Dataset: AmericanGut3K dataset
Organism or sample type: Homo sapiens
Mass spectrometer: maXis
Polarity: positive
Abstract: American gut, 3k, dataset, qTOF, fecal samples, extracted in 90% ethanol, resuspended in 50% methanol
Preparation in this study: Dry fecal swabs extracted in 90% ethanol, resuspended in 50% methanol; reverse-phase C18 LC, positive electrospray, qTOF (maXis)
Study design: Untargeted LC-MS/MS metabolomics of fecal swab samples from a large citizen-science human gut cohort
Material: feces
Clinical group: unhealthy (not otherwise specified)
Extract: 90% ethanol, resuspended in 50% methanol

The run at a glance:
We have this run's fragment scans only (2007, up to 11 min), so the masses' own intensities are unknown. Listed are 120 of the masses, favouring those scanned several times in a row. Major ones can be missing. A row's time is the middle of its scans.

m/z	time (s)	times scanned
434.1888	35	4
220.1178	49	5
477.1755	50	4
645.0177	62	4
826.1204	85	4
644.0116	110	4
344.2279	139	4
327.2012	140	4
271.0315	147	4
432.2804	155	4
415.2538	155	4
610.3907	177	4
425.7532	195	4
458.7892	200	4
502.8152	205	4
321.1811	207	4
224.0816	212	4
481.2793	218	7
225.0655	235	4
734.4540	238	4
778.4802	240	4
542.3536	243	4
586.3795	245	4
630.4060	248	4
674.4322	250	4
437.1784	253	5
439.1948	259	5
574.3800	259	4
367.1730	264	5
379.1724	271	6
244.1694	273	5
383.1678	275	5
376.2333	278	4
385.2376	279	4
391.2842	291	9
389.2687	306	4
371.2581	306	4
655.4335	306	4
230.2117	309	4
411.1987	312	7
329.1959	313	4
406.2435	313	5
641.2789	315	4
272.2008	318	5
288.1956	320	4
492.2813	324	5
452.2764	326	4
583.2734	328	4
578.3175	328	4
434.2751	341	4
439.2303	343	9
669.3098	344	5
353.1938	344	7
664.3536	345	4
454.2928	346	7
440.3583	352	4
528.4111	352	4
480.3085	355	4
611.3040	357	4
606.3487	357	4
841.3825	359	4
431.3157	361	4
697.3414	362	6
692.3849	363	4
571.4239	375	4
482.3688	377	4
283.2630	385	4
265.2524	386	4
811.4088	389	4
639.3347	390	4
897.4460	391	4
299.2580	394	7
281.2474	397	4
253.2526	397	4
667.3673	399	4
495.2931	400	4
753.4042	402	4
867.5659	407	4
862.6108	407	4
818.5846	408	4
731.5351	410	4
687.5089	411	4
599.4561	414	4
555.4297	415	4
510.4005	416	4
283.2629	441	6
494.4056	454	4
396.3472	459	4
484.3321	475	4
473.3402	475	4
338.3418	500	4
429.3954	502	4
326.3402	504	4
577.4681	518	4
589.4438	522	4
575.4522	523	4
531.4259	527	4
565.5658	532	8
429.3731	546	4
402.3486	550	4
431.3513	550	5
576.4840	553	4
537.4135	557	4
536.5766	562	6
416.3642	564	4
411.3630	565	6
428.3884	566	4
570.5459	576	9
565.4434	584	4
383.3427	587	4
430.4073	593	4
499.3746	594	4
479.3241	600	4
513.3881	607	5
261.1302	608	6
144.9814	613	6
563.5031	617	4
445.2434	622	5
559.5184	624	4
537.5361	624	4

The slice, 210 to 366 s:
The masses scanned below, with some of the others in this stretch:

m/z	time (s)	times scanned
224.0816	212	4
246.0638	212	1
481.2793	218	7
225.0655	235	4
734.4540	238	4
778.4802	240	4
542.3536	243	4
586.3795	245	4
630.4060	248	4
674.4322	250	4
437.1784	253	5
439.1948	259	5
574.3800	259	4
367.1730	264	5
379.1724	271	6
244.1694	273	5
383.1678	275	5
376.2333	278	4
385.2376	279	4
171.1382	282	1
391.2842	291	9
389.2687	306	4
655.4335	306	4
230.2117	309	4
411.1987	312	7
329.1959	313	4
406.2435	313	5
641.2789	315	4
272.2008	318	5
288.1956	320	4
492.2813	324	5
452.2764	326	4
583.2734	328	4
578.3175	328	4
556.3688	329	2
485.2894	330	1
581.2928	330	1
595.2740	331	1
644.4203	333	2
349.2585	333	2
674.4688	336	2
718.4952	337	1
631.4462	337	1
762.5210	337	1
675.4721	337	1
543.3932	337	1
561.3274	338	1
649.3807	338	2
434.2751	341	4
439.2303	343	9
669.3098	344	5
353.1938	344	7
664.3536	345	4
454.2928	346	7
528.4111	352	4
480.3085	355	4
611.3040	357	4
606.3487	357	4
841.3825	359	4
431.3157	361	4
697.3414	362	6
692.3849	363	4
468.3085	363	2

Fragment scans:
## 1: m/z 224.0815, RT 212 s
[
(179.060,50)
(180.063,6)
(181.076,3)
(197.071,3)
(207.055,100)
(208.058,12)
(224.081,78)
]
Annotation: [M+H]+, C13H9N3O, NC(=O)c1cccc2nc3ccccc3nc12, phenazine-1-carboxamide [level 2]. (Diazanaphthalenes)

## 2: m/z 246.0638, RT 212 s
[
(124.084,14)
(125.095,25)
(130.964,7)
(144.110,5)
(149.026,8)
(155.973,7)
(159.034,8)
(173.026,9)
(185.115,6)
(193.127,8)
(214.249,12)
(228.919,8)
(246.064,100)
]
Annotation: Elutes with scan 1, and together they fit one molecule, C13H9N3O, as [M+H]+ there and [M+Na]+ here. The ion is then C13H9N3NaO+.

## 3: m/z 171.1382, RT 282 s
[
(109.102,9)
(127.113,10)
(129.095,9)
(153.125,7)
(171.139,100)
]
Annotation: Likely formula C10H18O2 ([M+H]+, ion C10H19O2+).

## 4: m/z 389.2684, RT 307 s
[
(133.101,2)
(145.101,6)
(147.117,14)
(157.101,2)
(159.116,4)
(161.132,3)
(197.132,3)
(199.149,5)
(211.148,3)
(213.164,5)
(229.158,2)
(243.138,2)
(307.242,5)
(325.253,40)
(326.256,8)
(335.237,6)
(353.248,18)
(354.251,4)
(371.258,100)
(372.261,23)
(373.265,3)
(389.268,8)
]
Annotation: Ion formula C24H37O4+; adduct and structure open. (p = 1.00) Likely class: Steroids and steroid derivatives.

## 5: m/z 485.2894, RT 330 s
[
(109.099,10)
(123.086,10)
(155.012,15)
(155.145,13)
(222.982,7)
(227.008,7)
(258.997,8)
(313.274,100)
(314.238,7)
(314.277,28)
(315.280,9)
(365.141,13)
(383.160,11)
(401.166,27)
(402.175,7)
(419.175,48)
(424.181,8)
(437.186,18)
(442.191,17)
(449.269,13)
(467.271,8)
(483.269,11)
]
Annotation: Ion formula C22H46O9P+; adduct and structure open. A better scan would help confirm this.

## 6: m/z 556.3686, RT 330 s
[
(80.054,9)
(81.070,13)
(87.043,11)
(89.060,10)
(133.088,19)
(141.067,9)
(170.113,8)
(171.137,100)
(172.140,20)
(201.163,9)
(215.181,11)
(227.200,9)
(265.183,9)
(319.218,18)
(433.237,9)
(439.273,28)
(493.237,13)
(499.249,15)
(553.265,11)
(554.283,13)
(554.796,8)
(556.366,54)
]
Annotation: [M+NH4]+ of C26H50O11, probably CCCCCCCCCC(=O)OCCOCCOCCOCCOCCOCCOCCOCC(=O)O. (p = 0.72). Likely class: Carboxylic acids and derivatives. A better scan would help confirm this.
Candidates for C26H50O11 [M+NH4]+, with the chance of each: CCCCCCCCCC(=O)OCCOCCOCCOCCOCCOCCOCCOCC(=O)O 0.72; not listed 0.28

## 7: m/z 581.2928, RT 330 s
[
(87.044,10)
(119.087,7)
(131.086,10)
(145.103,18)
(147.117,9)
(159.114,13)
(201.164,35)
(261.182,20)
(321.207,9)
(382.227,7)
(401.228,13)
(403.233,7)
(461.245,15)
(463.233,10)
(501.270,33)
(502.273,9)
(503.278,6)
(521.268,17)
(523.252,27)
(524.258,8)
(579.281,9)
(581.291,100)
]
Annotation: Best ion formula, uncertain: C28H46NaO11+. (p = 0.52)

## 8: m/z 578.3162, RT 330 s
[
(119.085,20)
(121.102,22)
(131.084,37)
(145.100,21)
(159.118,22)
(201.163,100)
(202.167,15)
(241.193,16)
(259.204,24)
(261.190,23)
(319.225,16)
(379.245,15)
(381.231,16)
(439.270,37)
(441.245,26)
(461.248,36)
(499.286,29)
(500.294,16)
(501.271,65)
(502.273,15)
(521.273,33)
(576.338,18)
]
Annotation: Best ion formula, uncertain: C27H48NO12+. A better scan would help confirm this.

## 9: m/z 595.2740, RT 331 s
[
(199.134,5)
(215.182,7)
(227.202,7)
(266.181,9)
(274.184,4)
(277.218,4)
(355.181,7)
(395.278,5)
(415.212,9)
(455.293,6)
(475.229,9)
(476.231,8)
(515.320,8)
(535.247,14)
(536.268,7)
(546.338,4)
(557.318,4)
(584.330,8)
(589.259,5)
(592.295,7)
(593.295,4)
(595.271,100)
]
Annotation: Best ion formula, uncertain: C28H44NaO12+. A better scan would help confirm this.

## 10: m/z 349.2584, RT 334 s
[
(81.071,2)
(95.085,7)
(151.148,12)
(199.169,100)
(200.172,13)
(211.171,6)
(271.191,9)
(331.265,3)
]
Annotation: [M+H]+ of C18H36O6, probably 2-[2-[2-(2-hydroxyethoxy)ethoxy]ethoxy]ethyl decanoate, CCCCCCCCCC(=O)OCCOCCOCCOCCO. (p = 0.71). Likely class: Fatty Acyls.
Candidates for C18H36O6 [M+H]+, with the chance of each: 2-[2-[2-(2-hydroxyethoxy)ethoxy]ethoxy]ethyl decanoate, CCCCCCCCCC(=O)OCCOCCOCCOCCO 0.71; not listed 0.29

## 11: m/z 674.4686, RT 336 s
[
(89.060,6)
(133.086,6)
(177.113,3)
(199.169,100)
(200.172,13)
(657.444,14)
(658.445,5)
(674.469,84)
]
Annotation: [M+NH4]+ of C32H64O13, probably CCCCCCCCCC(=O)OCCOCCOCCOCCOCCOCCOCCOCCOCCOCCOCCO. (p = 0.76). Likely class: Fatty Acyls.
Candidates for C32H64O13 [M+NH4]+, with the chance of each: CCCCCCCCCC(=O)OCCOCCOCCOCCOCCOCCOCCOCCOCCOCCOCCO 0.76; not listed 0.24

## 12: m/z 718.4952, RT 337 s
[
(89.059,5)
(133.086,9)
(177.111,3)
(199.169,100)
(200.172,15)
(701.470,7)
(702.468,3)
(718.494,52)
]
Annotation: Tentatively CCCCCCCCCC(=O)OCCOCCOCCOCCOCCOCCOCCOCCOCCOCCOCCOCCO (C34H68O14, [M+NH4]+). (p = 0.63). Likely class: Fatty Acyls.
Candidates for C34H68O14 [M+NH4]+, with the chance of each: CCCCCCCCCC(=O)OCCOCCOCCOCCOCCOCCOCCOCCOCCOCCOCCOCCO 0.63; not listed 0.37

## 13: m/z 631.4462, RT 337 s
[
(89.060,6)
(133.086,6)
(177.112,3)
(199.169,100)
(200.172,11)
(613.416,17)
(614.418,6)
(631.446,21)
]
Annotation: Ranked ion formulas (unconfirmed): C40H59N2O4+ 0.67. Fragments with one fitting formula: 89.060 C4H9O2+.

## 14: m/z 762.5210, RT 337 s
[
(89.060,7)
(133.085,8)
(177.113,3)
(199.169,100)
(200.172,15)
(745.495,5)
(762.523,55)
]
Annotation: [M+NH4]+ of C36H72O15, probably CCCCCCCCCC(=O)OCCOCCOCCOCCOCCOCCOCCOCCOCCOCCOCCOCCOCCO. (p = 0.73). Likely class: Fatty Acyls.
Candidates for C36H72O15 [M+NH4]+, with the chance of each: CCCCCCCCCC(=O)OCCOCCOCCOCCOCCOCCOCCOCCOCCOCCOCCOCCOCCO 0.73; not listed 0.27

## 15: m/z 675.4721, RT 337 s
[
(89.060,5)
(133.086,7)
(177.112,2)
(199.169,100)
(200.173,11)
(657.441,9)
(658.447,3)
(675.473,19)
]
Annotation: Tentatively CCCCCCCCCC(=O)OCCOCCOCCOCCOCCOCCOCCOCCOCCOCCOCCO (C32H64O13, [M+NH4]+). (p = 0.70) Likely class: Fatty Acyls. The selected precursor is its M+1 isotope peak.

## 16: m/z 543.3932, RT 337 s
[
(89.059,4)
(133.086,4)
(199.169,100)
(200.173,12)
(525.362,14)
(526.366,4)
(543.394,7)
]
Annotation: [2M+H]+ of C18H25NO; a weak lead is 2-Nonylquinolin-4(1h)-One, CCCCCCCCCc1cc(=O)c2ccccc2[nH]1 or something close to it. This ion alone may not settle the call. (p = 0.60)

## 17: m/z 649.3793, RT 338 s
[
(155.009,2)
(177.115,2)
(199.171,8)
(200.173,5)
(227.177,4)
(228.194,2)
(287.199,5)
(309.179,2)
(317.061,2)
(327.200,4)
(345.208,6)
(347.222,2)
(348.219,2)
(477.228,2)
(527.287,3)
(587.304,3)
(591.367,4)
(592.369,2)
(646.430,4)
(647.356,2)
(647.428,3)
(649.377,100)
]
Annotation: Best ion formula, uncertain: C30H58NaO13+. A better scan would help confirm this.

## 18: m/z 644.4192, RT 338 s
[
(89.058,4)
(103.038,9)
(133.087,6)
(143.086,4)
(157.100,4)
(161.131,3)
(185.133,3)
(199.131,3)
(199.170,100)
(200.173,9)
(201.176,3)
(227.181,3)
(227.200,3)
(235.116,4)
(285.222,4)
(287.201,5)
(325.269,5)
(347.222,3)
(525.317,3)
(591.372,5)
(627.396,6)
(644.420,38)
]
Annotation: [M+NH4]+ of C30H58O13, probably CCCCCCCCCC(=O)OCCOCCOCCOCCOCCOCCOCCOCCOCCOCC(=O)O. (p = 0.74). Likely class: Carboxylic acids and derivatives.
Candidates for C30H58O13 [M+NH4]+, with the chance of each: CCCCCCCCCC(=O)OCCOCCOCCOCCOCCOCCOCCOCCOCCOCC(=O)O 0.74; not listed 0.26

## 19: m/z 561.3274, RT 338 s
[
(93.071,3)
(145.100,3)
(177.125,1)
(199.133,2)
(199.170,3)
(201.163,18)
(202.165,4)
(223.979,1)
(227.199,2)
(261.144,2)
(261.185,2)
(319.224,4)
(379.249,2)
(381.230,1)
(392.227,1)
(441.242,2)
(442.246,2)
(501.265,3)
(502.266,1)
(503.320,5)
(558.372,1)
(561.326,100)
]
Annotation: Likely formula C26H50O11 ([M+Na]+, ion C26H50NaO11+). A better scan would help confirm this. (p = 0.84).
Candidates for C26H50O11 [M+Na]+, with the chance of each: CCCCCCCCCC(=O)OCCOCCOCCOCCOCCOCCOCCOCC(=O)O 0.38; not listed 0.62

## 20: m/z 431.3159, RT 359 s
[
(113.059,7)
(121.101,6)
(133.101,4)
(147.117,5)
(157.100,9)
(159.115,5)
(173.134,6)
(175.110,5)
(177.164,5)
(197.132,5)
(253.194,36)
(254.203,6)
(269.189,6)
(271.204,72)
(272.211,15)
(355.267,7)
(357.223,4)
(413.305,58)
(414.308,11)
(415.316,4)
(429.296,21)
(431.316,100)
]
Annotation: Ion formula C27H43O4+; adduct and structure open. (p = 1.00) Likely class: Steroids and steroid derivatives.

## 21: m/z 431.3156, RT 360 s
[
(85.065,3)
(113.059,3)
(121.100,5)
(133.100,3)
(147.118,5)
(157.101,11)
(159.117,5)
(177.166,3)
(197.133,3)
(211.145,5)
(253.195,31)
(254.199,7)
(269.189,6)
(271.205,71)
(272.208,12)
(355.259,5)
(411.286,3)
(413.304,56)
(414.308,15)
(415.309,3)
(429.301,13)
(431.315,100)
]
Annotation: Ion formula C27H43O4+; adduct and structure open. (p = 1.00) Likely class: Steroids and steroid derivatives.

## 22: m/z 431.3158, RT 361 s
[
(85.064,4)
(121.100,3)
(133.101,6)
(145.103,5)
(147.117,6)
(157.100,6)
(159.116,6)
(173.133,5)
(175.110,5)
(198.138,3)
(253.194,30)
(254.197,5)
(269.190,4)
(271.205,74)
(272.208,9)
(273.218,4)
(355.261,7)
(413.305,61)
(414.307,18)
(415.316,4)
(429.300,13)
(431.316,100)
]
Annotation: Ion formula C27H43O4+; adduct and structure open. (p = 1.00) Likely class: Steroids and steroid derivatives.

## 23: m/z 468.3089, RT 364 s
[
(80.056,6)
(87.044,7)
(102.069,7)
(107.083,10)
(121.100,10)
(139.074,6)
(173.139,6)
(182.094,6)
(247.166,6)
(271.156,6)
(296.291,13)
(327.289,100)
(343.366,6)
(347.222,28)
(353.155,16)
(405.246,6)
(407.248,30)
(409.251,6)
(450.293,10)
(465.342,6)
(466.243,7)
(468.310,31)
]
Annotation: [M+H]+ of LPE 17:0, C22H46NO7P (rule-based lipid annotation).

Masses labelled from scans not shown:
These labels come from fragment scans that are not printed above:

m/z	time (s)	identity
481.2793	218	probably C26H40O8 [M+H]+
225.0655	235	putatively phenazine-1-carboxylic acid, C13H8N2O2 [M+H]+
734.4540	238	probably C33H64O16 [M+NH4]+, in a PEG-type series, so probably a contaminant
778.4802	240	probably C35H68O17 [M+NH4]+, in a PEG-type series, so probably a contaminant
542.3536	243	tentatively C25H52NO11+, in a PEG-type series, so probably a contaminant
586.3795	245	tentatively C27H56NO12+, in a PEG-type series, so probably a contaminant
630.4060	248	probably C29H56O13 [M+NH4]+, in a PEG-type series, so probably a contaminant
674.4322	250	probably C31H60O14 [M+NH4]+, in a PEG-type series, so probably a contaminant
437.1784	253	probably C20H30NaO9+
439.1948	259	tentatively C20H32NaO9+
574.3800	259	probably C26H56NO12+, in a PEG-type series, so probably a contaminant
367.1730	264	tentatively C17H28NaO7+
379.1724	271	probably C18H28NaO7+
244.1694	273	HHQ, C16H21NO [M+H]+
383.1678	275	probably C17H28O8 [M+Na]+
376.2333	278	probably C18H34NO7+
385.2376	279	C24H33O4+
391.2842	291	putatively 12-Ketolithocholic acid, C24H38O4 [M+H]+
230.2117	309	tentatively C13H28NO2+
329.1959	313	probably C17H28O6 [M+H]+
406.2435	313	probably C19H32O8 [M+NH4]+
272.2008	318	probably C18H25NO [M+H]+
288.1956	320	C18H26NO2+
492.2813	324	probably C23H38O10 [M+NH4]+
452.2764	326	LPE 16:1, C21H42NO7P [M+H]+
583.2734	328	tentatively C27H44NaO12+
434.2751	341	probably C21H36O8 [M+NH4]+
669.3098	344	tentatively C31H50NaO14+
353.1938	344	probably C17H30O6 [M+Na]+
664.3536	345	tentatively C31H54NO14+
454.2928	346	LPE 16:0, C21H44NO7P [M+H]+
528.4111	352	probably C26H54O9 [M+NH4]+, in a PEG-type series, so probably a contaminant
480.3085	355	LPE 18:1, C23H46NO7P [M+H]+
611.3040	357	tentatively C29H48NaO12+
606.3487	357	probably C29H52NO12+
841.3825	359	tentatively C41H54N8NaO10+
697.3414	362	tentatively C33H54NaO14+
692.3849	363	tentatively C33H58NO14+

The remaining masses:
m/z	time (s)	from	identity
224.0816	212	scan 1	putatively phenazine-1-carboxamide, C13H9N3O [M+H]+
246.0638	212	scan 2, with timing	probably [M+Na]+ of the molecule that gives 224.0816 (putatively phenazine-1-carboxamide)
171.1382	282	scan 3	probably C10H18O2 [M+H]+
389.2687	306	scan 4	C24H37O4+
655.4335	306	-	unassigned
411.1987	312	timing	probably [M+Na]+ of the molecule that gives 406.2435 (C19H32O8)
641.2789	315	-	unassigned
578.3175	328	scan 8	tentatively C27H48NO12+
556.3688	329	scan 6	likely CCCCCCCCCC(=O)OCCOCCOCCOCCOCCOCCOCCOCC(=O)O, C26H50O11 [M+NH4]+, usually a lab contaminant
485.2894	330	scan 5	probably C22H46O9P+
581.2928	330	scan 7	tentatively C28H46NaO11+
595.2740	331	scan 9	tentatively C28H44NaO12+
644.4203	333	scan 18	likely CCCCCCCCCC(=O)OCCOCCOCCOCCOCCOCCOCCOCCOCCOCC(=O)O, C30H58O13 [M+NH4]+, usually a lab contaminant
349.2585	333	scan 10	likely 2-[2-[2-(2-hydroxyethoxy)ethoxy]ethoxy]ethyl decanoate, C18H36O6 [M+H]+, usually a lab contaminant
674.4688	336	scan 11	likely CCCCCCCCCC(=O)OCCOCCOCCOCCOCCOCCOCCOCCOCCOCCOCCO, C32H64O13 [M+NH4]+, usually a lab contaminant
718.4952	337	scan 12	tentatively CCCCCCCCCC(=O)OCCOCCOCCOCCOCCOCCOCCOCCOCCOCCOCCOCCO, C34H68O14 [M+NH4]+, usually a lab contaminant
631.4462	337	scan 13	unassigned
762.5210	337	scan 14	likely CCCCCCCCCC(=O)OCCOCCOCCOCCOCCOCCOCCOCCOCCOCCOCCOCCOCCO, C36H72O15 [M+NH4]+, usually a lab contaminant
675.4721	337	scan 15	perhaps an isotope peak of C32H68NO13+
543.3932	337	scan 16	tentatively 2-Nonylquinolin-4(1h)-One or an isomer, C18H25NO [2M+H]+
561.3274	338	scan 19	probably C26H50O11 [M+Na]+
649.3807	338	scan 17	tentatively C30H58NaO13+
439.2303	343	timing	probably [M+Na]+ of the molecule that gives 434.2751 (C21H36O8)
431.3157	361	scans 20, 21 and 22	C27H43O4+
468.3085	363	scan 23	LPE 17:0, C22H46NO7P [M+H]+

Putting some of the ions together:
- At 212 s, 2 masses probably come from one molecule, putatively phenazine-1-carboxamide (C13H9N3O): 224.0816 [M+H]+ and 246.0638 [M+Na]+.
- At 313 s, 2 masses probably come from one molecule, C19H32O8: 406.2435 [M+NH4]+ and 411.1987 [M+Na]+.
- At 341 s, 2 masses probably come from one molecule, C21H36O8: 434.2751 [M+NH4]+ and 439.2303 [M+Na]+.